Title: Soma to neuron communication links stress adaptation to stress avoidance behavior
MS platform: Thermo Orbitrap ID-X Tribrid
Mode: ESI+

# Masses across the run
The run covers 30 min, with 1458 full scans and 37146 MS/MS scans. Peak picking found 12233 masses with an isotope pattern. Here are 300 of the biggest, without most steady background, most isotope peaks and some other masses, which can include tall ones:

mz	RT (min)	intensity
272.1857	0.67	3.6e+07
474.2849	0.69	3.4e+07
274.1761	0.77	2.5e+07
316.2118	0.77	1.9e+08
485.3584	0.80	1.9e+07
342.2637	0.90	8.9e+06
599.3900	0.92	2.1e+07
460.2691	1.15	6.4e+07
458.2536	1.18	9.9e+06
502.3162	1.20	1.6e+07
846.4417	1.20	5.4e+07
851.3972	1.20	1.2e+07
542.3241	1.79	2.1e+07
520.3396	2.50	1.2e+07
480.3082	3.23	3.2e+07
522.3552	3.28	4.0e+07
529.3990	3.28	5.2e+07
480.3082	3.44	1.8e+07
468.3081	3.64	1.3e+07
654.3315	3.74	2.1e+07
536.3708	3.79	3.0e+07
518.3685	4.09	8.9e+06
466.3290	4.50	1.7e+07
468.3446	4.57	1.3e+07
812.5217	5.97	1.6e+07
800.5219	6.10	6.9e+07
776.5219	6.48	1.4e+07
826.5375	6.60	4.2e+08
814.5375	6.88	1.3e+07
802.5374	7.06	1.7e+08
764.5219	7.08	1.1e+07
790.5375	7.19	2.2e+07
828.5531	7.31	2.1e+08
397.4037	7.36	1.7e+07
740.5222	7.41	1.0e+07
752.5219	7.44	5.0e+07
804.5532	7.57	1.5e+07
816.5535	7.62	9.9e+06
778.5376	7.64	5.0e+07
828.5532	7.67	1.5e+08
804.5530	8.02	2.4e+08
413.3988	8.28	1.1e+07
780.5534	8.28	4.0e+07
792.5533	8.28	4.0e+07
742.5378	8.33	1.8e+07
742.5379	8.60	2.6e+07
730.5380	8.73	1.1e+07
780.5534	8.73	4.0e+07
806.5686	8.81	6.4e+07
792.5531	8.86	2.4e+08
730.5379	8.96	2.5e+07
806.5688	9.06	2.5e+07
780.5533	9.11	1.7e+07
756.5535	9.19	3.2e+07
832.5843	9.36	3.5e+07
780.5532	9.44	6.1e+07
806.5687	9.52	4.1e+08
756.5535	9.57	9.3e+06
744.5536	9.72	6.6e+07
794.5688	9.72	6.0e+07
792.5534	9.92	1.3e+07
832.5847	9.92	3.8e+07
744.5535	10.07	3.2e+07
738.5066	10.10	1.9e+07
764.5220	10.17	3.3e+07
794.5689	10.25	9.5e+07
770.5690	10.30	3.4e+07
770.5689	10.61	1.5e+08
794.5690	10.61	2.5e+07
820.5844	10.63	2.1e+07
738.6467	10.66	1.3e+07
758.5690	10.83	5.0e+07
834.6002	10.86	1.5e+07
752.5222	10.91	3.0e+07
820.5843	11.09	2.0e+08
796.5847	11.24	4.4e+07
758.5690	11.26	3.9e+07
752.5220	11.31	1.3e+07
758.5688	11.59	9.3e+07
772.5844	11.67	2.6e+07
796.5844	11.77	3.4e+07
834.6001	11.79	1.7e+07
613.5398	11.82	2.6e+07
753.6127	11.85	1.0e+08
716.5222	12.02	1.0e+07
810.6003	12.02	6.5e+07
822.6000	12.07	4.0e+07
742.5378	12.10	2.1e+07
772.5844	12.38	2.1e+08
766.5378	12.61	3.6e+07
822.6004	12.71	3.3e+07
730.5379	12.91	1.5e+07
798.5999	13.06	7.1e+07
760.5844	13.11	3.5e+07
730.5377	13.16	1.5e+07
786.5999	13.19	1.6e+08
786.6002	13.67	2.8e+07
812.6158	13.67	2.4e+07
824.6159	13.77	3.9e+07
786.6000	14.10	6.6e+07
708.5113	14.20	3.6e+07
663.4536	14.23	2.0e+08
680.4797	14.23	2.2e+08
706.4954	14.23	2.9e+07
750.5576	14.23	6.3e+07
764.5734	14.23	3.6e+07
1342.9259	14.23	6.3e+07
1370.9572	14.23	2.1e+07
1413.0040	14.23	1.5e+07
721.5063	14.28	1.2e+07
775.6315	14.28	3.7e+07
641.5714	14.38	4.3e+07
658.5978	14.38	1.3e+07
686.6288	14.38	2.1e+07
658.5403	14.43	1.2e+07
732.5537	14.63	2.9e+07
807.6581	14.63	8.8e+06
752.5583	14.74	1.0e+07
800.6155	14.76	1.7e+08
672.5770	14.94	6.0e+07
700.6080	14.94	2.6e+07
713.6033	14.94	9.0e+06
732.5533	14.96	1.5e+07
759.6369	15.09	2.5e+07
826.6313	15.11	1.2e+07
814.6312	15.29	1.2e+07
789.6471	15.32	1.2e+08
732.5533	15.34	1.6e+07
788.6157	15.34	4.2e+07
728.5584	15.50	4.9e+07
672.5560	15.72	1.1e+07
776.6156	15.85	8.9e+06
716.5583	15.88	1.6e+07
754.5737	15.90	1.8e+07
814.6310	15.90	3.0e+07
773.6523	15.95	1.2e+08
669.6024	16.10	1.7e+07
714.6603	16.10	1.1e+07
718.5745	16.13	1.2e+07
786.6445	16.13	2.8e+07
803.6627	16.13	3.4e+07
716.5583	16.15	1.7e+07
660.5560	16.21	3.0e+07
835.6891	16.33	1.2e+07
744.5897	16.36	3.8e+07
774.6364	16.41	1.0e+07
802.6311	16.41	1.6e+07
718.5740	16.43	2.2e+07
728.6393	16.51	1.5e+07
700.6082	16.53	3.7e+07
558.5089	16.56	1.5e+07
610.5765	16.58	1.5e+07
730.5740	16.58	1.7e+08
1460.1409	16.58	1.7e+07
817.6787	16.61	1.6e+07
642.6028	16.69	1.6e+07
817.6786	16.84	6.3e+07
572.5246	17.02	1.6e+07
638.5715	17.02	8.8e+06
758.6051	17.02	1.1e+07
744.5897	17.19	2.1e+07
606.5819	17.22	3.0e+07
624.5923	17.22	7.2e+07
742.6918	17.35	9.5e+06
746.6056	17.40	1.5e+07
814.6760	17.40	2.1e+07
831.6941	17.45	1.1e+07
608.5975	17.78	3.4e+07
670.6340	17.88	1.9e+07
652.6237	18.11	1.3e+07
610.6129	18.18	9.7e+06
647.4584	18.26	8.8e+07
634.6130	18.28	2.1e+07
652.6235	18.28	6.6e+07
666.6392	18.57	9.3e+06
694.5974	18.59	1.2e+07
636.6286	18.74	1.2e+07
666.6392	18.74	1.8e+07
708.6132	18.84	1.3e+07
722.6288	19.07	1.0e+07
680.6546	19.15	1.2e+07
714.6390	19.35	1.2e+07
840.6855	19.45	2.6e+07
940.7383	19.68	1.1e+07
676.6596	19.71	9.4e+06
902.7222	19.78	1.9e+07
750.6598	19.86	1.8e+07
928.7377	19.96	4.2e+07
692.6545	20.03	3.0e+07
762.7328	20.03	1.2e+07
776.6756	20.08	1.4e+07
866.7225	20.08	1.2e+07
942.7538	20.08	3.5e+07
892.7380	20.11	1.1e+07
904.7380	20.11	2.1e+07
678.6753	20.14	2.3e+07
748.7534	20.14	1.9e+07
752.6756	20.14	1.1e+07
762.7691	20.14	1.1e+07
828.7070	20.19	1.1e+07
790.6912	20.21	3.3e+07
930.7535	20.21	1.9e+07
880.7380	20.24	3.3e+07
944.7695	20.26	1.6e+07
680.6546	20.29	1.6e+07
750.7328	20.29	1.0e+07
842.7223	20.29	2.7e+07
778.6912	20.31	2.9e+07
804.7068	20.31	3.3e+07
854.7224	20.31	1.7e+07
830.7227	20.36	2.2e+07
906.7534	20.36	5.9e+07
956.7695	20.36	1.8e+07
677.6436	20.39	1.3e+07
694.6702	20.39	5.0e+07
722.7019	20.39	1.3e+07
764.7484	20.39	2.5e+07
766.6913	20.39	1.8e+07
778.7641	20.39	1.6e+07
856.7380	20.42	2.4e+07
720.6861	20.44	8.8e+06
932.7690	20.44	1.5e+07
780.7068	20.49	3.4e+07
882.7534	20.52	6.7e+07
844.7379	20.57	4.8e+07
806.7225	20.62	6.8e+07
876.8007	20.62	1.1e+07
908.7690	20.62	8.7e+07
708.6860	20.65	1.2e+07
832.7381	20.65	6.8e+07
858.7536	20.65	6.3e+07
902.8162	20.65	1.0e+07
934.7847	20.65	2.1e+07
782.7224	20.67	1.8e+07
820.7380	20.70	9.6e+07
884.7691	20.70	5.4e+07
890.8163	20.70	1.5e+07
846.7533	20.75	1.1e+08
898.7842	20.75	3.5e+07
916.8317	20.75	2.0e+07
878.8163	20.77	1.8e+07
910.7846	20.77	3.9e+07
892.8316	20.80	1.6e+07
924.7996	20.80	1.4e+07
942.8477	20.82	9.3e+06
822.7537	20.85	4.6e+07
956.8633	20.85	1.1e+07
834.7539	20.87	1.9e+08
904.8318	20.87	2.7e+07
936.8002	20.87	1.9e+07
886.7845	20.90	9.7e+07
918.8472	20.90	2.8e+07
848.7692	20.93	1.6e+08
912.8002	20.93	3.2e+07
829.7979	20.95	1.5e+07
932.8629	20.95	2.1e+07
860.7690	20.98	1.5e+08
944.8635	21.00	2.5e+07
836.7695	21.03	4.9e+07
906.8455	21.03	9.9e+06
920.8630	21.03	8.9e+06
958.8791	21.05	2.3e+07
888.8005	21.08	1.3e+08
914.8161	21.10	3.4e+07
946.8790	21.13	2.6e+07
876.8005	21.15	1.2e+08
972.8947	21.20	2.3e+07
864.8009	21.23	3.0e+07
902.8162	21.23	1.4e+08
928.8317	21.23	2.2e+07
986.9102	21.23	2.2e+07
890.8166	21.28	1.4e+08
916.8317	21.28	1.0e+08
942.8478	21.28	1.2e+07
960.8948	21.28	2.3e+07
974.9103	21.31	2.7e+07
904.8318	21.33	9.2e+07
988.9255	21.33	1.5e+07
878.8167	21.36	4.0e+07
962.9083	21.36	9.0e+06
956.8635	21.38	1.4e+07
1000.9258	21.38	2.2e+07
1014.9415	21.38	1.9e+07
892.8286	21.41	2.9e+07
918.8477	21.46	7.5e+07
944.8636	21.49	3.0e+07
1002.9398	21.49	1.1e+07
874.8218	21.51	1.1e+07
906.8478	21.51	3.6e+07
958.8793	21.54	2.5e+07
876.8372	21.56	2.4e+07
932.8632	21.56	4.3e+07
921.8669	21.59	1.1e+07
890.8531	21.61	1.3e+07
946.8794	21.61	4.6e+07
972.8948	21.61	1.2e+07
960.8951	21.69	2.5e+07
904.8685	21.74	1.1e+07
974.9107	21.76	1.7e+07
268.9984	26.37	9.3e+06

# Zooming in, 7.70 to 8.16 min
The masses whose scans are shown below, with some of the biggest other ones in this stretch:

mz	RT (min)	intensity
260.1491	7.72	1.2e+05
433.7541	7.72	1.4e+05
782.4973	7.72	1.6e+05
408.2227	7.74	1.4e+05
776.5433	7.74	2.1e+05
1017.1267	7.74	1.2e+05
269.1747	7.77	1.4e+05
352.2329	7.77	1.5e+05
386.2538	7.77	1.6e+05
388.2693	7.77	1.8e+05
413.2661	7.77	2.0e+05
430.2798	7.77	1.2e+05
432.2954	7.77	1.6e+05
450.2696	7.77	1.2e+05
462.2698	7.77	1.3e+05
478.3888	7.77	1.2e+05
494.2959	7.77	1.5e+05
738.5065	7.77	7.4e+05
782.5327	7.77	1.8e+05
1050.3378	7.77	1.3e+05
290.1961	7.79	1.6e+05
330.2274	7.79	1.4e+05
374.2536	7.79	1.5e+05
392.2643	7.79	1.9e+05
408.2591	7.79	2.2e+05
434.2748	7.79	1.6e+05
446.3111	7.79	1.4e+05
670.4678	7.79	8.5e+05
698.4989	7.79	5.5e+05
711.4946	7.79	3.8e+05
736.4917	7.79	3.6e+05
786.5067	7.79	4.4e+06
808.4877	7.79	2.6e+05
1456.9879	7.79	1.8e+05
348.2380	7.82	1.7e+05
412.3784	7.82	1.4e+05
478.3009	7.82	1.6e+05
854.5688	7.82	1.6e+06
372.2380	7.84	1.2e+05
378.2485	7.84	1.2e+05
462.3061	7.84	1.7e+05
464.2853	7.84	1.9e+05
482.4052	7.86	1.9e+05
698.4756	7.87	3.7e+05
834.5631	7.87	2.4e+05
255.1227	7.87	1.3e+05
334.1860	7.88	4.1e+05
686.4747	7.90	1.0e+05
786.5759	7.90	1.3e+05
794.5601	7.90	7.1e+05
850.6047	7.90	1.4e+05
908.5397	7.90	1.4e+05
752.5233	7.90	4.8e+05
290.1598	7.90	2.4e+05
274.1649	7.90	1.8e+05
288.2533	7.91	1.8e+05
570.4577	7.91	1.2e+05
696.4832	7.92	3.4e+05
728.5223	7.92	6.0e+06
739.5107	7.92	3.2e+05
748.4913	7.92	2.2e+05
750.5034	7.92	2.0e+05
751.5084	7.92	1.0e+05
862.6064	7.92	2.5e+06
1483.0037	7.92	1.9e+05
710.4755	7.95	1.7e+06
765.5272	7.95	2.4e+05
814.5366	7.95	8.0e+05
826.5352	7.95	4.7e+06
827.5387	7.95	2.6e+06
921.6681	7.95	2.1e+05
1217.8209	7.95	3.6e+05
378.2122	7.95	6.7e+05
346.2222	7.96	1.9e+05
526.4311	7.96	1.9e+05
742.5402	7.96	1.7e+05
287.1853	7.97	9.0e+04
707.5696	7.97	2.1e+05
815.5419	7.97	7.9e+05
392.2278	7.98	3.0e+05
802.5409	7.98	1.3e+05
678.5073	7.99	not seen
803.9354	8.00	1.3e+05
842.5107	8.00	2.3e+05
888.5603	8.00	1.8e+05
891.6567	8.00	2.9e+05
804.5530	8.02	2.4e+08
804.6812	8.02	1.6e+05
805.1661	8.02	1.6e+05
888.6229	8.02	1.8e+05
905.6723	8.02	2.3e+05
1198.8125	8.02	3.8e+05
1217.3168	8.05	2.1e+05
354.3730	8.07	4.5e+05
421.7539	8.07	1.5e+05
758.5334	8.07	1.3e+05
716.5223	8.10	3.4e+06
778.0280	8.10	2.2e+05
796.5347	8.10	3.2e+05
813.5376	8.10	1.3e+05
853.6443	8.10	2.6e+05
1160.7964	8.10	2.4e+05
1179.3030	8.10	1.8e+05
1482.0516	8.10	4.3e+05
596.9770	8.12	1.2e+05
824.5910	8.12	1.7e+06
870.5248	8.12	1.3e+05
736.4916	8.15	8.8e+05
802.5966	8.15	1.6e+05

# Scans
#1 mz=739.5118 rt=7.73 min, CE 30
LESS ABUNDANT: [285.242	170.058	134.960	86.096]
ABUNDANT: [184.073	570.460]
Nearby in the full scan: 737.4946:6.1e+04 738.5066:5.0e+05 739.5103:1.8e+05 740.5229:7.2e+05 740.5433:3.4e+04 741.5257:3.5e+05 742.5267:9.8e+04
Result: Tentatively CCC=CCC=CCC=CCC=CCC=CCCCC(=O)OC(COC(=O)CCCCCCCCCCCCC)COP(=O)(O)OCCN(C)C or a related isomer (C41H72NO8P, [M+H]+). Confidence 0.51. Likely class: Glycerophospholipids. What was isolated is the M+1 isotope of that ion.

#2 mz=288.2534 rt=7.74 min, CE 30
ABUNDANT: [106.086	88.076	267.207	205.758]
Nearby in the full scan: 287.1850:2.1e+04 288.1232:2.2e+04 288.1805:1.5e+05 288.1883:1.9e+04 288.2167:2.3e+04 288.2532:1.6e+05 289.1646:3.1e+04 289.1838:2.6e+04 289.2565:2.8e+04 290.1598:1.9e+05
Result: C16H34NO3+; most likely C16H33NO3 as [M+H]+. No structure assigned. Confidence 0.86. The spectrum may be mixed.
Chance of each structure for C16H33NO3 [M+H]+: Lauryl diethanolamide, CCCCCCCCCCCC(=O)N(CCO)CCO: 0.32; not listed: 0.68
Peaks: 106.086 = C4H12NO2+; 88.076 = C4H10NO+

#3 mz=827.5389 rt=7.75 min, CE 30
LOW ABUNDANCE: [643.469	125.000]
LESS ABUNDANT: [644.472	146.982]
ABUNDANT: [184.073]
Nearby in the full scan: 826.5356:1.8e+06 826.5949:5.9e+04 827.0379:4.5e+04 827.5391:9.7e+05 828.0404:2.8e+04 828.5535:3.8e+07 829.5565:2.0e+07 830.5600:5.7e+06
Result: Ion formula C46H78NNaO8P+; adduct and structure open. What was isolated is the M+1 isotope of that ion. Confidence 0.97.

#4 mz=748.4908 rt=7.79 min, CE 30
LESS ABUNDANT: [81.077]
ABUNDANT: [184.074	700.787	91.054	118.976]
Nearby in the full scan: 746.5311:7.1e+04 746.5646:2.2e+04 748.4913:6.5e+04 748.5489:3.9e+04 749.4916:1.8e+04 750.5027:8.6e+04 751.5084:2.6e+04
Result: Tentatively the lipid PC 34:6;O (C42H72NO9P, [M+H-H2O]+). Confidence 0.62.
Peaks: 184.074 = C5H15NO4P+; 91.054 = C7H7+

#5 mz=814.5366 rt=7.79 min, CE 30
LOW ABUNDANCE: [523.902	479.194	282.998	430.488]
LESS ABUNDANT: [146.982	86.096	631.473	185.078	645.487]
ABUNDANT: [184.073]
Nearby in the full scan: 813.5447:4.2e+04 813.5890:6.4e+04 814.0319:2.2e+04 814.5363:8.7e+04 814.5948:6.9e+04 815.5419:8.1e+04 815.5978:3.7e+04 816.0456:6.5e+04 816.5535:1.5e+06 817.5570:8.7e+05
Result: Best ion formula, uncertain: C45H78NNaO8P+. Confidence 0.67. Likely class: Glycerophospholipids. The spectrum may be mixed.
Peaks: 645.487 = C43H65O4+; 631.473 = C42H63O4+; 282.998 = C9H9NaO7P+; 146.982 = C2H5NaO4P+; 86.096 = C5H12N+

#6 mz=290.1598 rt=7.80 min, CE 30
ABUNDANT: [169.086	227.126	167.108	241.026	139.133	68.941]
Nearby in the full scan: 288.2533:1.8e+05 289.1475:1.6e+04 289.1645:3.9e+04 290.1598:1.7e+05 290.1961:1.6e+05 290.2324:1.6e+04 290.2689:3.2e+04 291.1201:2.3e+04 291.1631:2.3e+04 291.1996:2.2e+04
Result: Ion formula C13H24NO6+; adduct and structure open. A better scan would help confirm this. The spectrum may be mixed.

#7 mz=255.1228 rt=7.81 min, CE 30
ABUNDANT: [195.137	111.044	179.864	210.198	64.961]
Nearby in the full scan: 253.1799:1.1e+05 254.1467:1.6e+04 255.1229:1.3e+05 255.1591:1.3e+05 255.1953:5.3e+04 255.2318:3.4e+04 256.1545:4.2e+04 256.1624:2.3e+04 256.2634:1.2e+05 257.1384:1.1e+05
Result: Best ion formula, uncertain: C13H19O5+. A better scan would help confirm this. Some main peaks are unassigned, so the spectrum may be mixed. The spectrum may be mixed.

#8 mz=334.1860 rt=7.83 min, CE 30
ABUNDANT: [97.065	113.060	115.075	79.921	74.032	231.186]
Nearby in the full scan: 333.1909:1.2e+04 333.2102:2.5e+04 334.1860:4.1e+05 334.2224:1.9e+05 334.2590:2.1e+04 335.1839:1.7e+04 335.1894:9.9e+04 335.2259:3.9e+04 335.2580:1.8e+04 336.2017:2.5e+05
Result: Best ion formula, uncertain: C15H28NO7+. A better scan would help confirm this. Confidence 0.85.
Peaks: 115.075 = C6H11O2+; 113.060 = C6H9O2+; 97.065 = C6H9O+

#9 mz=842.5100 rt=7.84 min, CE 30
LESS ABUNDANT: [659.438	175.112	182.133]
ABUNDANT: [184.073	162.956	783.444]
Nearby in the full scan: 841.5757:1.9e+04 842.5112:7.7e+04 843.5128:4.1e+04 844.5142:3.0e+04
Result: Tentatively the lipid PC 38:7 (C46H78NO8P, [M+K]+). Another ion of the same compound would help confirm this. Confidence 0.56.
Peaks: 175.112 = C12H15O+; 162.956 = C2H5KO4P+

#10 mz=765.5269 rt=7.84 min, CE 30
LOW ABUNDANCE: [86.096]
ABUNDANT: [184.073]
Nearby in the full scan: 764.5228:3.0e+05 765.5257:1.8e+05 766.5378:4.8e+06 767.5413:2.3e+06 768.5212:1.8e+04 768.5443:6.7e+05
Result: C43H75NO8P+; most likely C43H74NO8P as [M+H]+. No structure assigned. Confidence 0.83. Likely class: Glycerophospholipids. What was isolated is the M+1 isotope of that ion.

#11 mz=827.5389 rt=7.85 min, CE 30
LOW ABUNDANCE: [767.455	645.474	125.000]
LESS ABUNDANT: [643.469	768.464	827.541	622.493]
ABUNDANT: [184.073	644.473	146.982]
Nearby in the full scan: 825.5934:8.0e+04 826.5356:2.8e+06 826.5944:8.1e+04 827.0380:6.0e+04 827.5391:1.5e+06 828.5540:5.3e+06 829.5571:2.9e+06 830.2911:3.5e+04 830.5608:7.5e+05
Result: Ion formula C46H78NNaO8P+; adduct and structure open. Confidence 0.97. Likely class: Glycerophospholipids. What was isolated is the M+1 isotope of that ion.

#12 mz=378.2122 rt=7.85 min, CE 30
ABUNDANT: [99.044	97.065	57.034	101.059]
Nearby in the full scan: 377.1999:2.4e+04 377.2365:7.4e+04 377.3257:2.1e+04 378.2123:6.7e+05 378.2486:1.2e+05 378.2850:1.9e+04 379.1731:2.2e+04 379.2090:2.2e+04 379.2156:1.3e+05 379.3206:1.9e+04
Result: Best ion formula, uncertain: C17H32NO8+. A better scan would help confirm this. Confidence 0.83.
Peaks: 101.059 = C5H9O2+; 99.044 = C5H7O2+; 97.065 = C6H9O+; 57.034 = C3H5O+

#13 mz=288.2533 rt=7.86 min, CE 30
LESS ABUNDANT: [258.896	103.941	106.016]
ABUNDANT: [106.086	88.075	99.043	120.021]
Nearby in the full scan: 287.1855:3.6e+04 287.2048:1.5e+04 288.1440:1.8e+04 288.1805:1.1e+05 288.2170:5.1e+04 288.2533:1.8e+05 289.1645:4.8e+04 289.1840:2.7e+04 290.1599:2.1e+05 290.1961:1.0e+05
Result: Tentatively Lauryl diethanolamide, CCCCCCCCCCCC(=O)N(CCO)CCO or a related isomer (C16H33NO3, [M+H]+). Confidence 0.56. The spectrum may be mixed.
Peaks: 106.086 = C4H12NO2+; 88.075 = C4H10NO+

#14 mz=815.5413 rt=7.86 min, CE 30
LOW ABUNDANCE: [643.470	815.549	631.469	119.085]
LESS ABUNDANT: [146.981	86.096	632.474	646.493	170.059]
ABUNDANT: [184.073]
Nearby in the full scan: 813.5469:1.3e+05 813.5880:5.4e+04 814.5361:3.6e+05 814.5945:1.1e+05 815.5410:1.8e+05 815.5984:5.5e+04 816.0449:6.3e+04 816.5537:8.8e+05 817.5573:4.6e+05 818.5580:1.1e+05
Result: Likely the lipid PE 42:9 (C47H76NO8P, [M+H]+). What was isolated is the M+1 isotope of that ion. Confidence 0.86.

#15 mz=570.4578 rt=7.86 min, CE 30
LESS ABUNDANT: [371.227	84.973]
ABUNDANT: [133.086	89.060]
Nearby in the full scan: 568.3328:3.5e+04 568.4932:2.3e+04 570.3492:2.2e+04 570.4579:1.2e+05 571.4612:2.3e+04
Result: C29H64NO9+; most likely C29H60O9 as [M+NH4]+. No structure assigned. A better scan would help confirm this. Confidence 0.86.
Chance of each structure for C29H60O9 [M+NH4]+: CCCCCCCCCCCCCOCCOCCOCCOCCOCCOCCOCCOCCO: 0.29; CC(C)CCCCCCCCCCOCCOCCOCCOCCOCCOCCOCCOCCO: 0.04; CCCCCCCCCCCCOCC(C)OCCOCCOCCOCCOCCOCCOCCO: 0.03; not listed: 0.64
Peaks: 371.227 = C16H35O9+; 133.086 = C6H13O3+; 89.060 = C4H9O2+

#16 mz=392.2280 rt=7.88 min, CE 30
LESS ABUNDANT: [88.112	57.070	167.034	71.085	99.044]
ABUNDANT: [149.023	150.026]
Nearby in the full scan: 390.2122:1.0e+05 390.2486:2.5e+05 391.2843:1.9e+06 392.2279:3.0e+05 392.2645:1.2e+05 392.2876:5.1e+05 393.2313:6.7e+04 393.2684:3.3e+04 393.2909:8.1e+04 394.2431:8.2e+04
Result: Best ion formula, uncertain: C18H34NO8+. This spectrum alone may not be enough to confirm it. Confidence 0.73. The spectrum may be mixed.
Peaks: 167.034 = C8H7O4+; 149.023 = C8H5O3+; 99.044 = C5H7O2+; 71.085 = C5H11+; 57.070 = C4H9+

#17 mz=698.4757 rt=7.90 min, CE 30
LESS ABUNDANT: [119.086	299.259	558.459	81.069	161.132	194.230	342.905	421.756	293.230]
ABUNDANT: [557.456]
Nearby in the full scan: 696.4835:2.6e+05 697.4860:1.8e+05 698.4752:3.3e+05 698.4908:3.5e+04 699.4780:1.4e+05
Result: PE 33:4, C38H68NO8P, [M+H]+; phosphatidylethanolamine by its class-specific fragments.
Peaks: 557.456 = C36H61O4+; 299.259 = C21H33N+•; 161.132 = C12H17+; 119.086 = C9H11+; 81.069 = C6H9+

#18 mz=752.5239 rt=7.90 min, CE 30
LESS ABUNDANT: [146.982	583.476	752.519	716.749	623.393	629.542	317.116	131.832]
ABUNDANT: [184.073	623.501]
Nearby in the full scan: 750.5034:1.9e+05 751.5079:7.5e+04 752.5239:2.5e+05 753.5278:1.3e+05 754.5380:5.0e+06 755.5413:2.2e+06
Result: Likely the lipid PC 34:5 (C42H74NO8P, [M+H]+). A better scan would help confirm this. Confidence 0.77.
Peaks: 752.519 = C42H75NO8P+ (precursor); 317.116 = C21H17O3+; 184.073 = C5H15NO4P+

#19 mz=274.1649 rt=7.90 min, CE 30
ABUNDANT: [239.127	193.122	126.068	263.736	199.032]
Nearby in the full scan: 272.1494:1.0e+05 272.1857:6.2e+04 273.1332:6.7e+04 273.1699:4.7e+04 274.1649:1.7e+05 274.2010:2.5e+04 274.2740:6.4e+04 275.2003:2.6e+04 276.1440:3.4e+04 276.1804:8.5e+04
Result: Ion formula C13H24NO5+; adduct and structure open. A better scan would help confirm this. Confidence 0.91.
Peaks: 239.127 = C13H19O4+ loss of H2O + NH3; 193.122 = C12H17O2+

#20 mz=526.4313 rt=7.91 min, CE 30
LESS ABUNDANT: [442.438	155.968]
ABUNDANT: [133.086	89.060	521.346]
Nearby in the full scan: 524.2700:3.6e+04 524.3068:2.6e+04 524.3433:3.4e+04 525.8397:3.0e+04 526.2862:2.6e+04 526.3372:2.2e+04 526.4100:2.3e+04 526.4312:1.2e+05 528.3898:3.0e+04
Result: C27H60NO8+; most likely C27H56O8 as [M+NH4]+. No structure assigned. A better scan would help confirm this. Confidence 0.83.
Chance of each structure for C27H56O8 [M+NH4]+: CCCCCCCCCCCCCOCCOCCOCCOCCOCCOCCOCCO: 0.21; CCCCCCCCCCCC(C)OCCOCCOCCOCCOCCOCCOCCO (in silico): 0.05; not listed: 0.74

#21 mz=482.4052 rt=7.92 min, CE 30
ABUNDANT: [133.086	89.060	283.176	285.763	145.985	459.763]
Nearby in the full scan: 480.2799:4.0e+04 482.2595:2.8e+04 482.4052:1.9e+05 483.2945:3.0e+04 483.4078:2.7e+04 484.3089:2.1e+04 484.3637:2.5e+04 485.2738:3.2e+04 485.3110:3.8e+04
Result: C25H56NO7+; most likely C25H52O7 as [M+NH4]+. No structure assigned. Confidence 0.95. Likely class: Organooxygen compounds.
Peaks: 283.176 = C12H27O7+

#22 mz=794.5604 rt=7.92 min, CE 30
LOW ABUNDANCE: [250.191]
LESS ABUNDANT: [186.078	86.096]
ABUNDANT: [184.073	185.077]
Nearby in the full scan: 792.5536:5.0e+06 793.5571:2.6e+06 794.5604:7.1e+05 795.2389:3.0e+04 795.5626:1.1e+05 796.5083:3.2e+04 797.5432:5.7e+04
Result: Best ion formula, uncertain: C45H79NO8P+.

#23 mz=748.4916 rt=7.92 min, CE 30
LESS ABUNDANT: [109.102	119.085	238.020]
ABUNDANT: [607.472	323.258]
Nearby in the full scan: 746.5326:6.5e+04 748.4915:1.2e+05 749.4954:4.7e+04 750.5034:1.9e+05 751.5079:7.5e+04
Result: Fragments are those of a phosphatidylethanolamine. Mass fits PE 37:7, C42H70NO8P, as [M+H]+. Only the total of carbons and double bonds is known.
Peaks: 607.472 = C40H63O4+; 323.258 = C20H35O3+; 119.085 = C9H11+; 109.102 = C8H13+

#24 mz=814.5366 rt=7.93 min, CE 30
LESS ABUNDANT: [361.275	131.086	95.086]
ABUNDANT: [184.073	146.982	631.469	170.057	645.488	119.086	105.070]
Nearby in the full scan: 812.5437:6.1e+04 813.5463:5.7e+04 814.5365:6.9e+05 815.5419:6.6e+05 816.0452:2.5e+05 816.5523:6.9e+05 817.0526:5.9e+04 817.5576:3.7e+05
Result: C47H77NO8P+; most likely C47H76NO8P as [M+H]+. No structure assigned. Confidence 0.97. Likely class: Glycerophospholipids.
Peaks: 361.275 = C26H35N+•; 184.073 = C5H15NO4P+; 170.057 = C4H13NO4P+; 131.086 = C10H11+; 119.086 = C9H11+; 105.070 = C8H9+; 95.086 = C7H11+

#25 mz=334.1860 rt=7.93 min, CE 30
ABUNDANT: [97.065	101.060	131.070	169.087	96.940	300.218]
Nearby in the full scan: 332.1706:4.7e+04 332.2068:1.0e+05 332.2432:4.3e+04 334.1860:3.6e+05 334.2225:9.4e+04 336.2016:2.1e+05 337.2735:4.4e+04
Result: Ion formula C15H28NO7+; adduct and structure open. A better scan would help confirm this. Confidence 0.91.
Peaks: 131.070 = C6H11O3+; 101.060 = C5H9O2+; 97.065 = C6H9O+

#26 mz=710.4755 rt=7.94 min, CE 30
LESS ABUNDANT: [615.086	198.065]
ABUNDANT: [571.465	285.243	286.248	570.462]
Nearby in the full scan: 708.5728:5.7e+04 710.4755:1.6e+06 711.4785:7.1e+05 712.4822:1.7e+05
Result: Best ion formula, uncertain: C39H69NO8P+.

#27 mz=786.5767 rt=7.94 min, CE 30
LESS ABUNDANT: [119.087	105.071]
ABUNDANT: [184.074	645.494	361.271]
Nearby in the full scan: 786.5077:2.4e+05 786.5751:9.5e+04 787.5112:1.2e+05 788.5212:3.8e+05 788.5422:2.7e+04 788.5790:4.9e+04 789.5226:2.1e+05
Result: Best ion formula, uncertain: C42H81N3O8P+. Another ion of the same compound would help confirm this. Confidence 0.67. The spectrum may be mixed.
Peaks: 645.494 = C35H70N2O6P+; 361.271 = C21H35N3O2+•; 184.074 = C5H15NO4P+; 105.071 = C8H9+

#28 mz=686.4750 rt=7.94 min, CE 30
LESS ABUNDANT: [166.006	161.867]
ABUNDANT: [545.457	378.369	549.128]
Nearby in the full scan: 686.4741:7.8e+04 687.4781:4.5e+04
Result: Lipid: PE 32:3 (C37H68NO8P, [M+H]+). Sum composition; the individual chains are not resolved.
Peaks: 545.457 = C35H61O4+

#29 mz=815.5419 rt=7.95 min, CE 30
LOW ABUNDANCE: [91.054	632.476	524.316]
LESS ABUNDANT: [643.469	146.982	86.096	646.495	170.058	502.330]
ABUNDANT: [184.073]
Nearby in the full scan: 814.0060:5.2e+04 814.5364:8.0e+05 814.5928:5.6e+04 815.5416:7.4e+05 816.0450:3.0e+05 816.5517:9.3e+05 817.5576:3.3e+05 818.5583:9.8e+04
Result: Likely the lipid PE 42:9 (C47H76NO8P, [M+H]+). What was isolated is the M+1 isotope of that ion. Confidence 0.86.

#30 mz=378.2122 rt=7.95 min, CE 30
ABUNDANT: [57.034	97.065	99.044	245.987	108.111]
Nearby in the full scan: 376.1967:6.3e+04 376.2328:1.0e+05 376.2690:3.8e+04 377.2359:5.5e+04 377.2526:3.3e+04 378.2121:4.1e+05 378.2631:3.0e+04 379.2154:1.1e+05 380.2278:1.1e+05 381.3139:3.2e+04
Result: C17H32NO8+; most likely C17H28O8 as [M+NH4]+. No structure assigned. A better scan would help confirm this. Confidence 0.86.
Chance of each structure for C17H28O8 [M+NH4]+: C(OCC(COCC1CO1)(COCC1CO1)COCC1CO1)C1CO1: 0.34; CCC(=O)OCC(COC(=O)CC)(COC(=O)CC)COC(=O)CC: 0.05; not listed: 0.61
Peaks: 99.044 = C5H7O2+; 97.065 = C6H9O+; 57.034 = C3H5O+

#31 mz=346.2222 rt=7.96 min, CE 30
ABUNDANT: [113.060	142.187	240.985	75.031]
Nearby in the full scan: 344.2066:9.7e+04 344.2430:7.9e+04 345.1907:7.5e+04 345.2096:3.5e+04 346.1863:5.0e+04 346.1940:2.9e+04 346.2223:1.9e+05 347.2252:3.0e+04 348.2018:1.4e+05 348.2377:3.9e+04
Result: Best ion formula, uncertain: C17H32NO6+. A better scan would help confirm this. Confidence 0.89.
Peaks: 113.060 = C6H9O2+

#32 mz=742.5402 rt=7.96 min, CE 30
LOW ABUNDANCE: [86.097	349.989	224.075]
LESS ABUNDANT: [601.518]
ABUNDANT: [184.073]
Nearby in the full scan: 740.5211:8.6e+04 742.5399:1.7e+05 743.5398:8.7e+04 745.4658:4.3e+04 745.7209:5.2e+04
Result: Best ion formula, uncertain: C41H77NO8P+. Confidence 0.85. Likely class: Glycerophospholipids. A better scan would help confirm this.
Peaks: 601.518 = C39H69O4+; 184.073 = C5H15NO4P+

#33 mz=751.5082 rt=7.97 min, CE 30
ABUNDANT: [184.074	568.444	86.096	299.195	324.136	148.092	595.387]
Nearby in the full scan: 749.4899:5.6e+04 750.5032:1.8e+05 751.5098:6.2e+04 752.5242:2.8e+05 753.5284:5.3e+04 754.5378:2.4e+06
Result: Best ion formula, uncertain: C40H74NNaO8P+. Confidence 0.86. Likely class: Glycerophospholipids. What was isolated is the M+1 isotope of that ion.

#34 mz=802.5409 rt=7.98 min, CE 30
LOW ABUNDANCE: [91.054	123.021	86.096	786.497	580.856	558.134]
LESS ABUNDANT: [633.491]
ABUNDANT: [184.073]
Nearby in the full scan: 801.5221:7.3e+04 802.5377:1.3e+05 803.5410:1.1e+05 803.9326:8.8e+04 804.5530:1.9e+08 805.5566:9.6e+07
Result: [M+H]+ of PC 38:8, C46H76NO8P (rule-based lipid annotation).
Peaks: 184.073 = C5H15NO4P+

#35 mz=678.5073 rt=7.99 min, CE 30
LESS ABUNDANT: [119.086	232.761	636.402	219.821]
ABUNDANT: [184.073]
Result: PC 28:0, C36H72NO8P, [M+H]+; phosphatidylcholine by its class-specific fragments. Only the total of carbons and double bonds is known.
Peaks: 184.073 = C5H15NO4P+; 119.086 = C9H11+

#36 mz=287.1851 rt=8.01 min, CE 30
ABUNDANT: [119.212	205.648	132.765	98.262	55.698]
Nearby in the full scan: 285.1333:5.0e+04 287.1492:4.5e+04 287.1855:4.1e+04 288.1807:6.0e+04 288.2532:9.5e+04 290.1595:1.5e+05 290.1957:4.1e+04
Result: Best ion formula, uncertain: C15H27O5+. Another ion of the same compound would help confirm this. Some main peaks are unassigned, so the spectrum may be mixed. The spectrum may be mixed.

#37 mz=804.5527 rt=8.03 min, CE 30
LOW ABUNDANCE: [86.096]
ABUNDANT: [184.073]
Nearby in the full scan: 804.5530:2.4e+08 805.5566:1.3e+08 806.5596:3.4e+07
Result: Appears at about the same time as scan 9, and the two masses fit one molecule, C46H78NO8P, as [M+K]+ there and [M+H]+ here. Lipid PC 38:7 (C46H78NO8P, [M+H]+); chains and positions are not fixed. Confidence 1.00.
Peaks: 184.073 = C5H15NO4P+

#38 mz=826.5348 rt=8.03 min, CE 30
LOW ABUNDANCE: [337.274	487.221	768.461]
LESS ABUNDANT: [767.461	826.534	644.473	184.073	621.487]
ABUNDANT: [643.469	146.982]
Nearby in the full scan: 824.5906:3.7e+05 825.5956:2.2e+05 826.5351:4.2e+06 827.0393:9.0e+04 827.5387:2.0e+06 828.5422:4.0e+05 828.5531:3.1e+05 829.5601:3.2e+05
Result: Elutes with scan 9, and the two masses fit one molecule, C46H78NO8P, as [M+K]+ there and [M+Na]+ here. The ion is then C46H78NNaO8P+.
Peaks: 826.534 = C46H78NNaO8P+ (precursor); 767.461 = C43H69NaO8P+ loss of C3H9N; 621.487 = C41H65O4+; 337.274 = C21H37O3+; 146.982 = C2H5NaO4P+

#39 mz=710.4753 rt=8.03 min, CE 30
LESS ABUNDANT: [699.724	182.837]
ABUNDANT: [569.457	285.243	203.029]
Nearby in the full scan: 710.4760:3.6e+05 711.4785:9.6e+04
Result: phosphatidylethanolamine; PE 34:5; C39H68NO8P; [M+H]+. Sum composition; the individual chains are not resolved.

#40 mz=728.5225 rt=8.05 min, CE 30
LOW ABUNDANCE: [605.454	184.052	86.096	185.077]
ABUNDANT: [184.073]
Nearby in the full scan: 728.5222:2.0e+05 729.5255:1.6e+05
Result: PC 32:3, C40H74NO8P, [M+H]+; phosphatidylcholine by its class-specific fragments. Only the total of carbons and double bonds is known.
Peaks: 605.454 = C33H66O7P+; 184.073 = C5H15NO4P+

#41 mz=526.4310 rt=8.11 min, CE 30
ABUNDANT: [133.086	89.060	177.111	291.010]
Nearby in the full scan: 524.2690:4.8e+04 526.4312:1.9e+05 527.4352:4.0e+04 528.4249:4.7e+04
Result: C27H60NO8+; most likely C27H56O8 as [M+NH4]+. No structure assigned. Confidence 0.72.

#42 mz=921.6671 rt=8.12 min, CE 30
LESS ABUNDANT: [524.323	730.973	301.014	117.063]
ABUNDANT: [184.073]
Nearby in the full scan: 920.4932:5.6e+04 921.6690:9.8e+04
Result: Likely the lipid PC 44:7;O (C52H90NO9P, [M+NH4]+). A better scan would help confirm this. Confidence 0.74.
Peaks: 184.073 = C5H15NO4P+

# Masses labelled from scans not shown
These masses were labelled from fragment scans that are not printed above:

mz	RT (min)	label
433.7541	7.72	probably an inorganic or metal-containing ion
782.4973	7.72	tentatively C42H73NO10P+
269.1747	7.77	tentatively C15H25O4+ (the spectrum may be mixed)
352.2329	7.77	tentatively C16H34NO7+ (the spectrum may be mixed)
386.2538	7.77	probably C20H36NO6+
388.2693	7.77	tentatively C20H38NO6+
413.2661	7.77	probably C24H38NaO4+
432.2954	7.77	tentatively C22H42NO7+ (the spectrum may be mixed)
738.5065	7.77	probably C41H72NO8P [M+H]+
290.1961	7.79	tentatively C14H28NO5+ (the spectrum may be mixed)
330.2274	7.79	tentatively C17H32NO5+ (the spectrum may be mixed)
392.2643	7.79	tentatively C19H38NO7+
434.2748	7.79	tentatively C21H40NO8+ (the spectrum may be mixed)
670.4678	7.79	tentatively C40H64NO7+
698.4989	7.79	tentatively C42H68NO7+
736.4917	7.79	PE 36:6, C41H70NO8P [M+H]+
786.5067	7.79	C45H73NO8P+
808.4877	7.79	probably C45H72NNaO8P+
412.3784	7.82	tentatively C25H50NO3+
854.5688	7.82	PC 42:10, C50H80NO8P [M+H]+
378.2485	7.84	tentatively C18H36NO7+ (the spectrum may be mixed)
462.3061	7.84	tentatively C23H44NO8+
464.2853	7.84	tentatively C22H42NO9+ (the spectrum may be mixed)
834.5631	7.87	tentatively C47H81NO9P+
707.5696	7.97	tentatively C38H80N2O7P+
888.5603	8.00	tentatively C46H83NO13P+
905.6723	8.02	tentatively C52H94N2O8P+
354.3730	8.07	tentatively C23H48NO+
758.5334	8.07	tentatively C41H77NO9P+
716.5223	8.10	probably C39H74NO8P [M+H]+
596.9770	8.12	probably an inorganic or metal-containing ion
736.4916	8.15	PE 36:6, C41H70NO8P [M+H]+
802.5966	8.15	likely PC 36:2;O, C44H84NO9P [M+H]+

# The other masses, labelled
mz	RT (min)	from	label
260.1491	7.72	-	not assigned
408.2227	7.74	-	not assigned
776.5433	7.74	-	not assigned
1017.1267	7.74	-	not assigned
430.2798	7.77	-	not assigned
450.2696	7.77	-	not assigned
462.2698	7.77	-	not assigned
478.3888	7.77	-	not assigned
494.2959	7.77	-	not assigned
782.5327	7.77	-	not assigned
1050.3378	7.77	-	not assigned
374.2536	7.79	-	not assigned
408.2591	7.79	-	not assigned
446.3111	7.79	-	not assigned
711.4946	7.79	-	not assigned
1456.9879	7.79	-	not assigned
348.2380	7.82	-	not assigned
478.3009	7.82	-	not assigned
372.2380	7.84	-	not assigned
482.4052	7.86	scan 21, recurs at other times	probably C25H52O7 [M+NH4]+ (perhaps background, or a peak's tail)
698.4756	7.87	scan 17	PE 33:4, C38H68NO8P [M+H]+
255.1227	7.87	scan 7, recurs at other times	tentatively C13H19O5+ (the spectrum may be mixed) (perhaps background, or a peak's tail)
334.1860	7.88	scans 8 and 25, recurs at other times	tentatively C15H28NO7+ (perhaps background, or a peak's tail)
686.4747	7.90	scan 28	PE 32:3, C37H68NO8P [M+H]+
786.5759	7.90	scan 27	tentatively C42H81N3O8P+ (the spectrum may be mixed)
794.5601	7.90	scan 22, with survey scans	probably an isotope peak of 792.5537
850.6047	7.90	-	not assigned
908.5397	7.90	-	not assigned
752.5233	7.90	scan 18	likely PC 34:5, C42H74NO8P [M+H]+
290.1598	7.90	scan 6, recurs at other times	probably C13H24NO6+ (the spectrum may be mixed) (perhaps background, or a peak's tail)
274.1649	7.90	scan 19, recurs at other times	probably C13H24NO5+ (perhaps background, or a peak's tail)
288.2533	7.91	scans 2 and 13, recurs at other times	tentatively Lauryl diethanolamide or an isomer, C16H33NO3 [M+H]+ (the spectrum may be mixed), usually a lab contaminant (perhaps background, or a peak's tail)
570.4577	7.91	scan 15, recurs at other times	probably C29H60O9 [M+NH4]+ (perhaps background, or a peak's tail)
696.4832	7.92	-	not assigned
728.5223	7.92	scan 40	PC 32:3, C40H74NO8P [M+H]+
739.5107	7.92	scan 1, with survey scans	probably an isotope peak of 738.5065
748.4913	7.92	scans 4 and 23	PE 37:7, C42H70NO8P [M+H]+
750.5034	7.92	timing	probably [M+Na]+ of the molecule that gives 728.5223 (PC 32:3)
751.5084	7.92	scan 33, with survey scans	probably an isotope peak of 750.5034
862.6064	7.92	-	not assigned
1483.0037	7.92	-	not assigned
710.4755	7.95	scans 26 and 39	PE 34:5, C39H68NO8P [M+H]+
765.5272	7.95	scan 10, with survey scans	probably an isotope peak of 764.5230
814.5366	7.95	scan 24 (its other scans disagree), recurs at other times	probably C47H76NO8P [M+H]+ (perhaps background, or a peak's tail)
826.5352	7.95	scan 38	probably C46H78NO8P [M+Na]+
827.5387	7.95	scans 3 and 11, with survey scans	probably an isotope peak of 826.5352
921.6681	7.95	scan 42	likely PC 44:7;O, C52H90NO9P [M+NH4]+
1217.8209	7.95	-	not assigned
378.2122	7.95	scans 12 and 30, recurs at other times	probably C17H28O8 [M+NH4]+ (perhaps background, or a peak's tail)
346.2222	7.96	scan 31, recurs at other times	tentatively C17H32NO6+ (perhaps background, or a peak's tail)
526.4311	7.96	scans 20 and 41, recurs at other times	probably C27H56O8 [M+NH4]+ (perhaps background, or a peak's tail)
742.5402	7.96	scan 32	tentatively C41H77NO8P+
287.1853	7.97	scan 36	tentatively C15H27O5+ (the spectrum may be mixed)
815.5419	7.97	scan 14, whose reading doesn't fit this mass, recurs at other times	not assigned (perhaps background, or a peak's tail)
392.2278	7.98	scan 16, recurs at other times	tentatively C18H34NO8+ (the spectrum may be mixed) (perhaps background, or a peak's tail)
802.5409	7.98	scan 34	PC 38:8, C46H76NO8P [M+H]+
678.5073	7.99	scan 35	PC 28:0, C36H72NO8P [M+H]+ (not in the survey scan, so doubtful)
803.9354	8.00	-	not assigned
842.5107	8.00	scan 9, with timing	probably [M+K]+ of the molecule that gives 804.5530 (PC 38:7)
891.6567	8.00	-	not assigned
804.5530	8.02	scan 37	PC 38:7, C46H78NO8P [M+H]+
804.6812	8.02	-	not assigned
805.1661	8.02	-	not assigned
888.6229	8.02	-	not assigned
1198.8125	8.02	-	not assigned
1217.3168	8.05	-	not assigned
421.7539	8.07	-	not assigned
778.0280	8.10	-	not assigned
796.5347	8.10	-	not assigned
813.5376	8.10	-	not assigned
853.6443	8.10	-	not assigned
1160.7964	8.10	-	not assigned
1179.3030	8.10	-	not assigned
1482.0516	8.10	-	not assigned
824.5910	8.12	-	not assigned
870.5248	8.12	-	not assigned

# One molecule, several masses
- At 7.92 min, 2 masses probably come from one molecule, PC 32:3 (C40H74NO8P): 728.5223 [M+H]+ and 750.5034 [M+Na]+.
- At 8.02 min, 2 masses probably come from one molecule, PC 38:7 (C46H78NO8P): 804.5530 [M+H]+ and 842.5107 [M+K]+.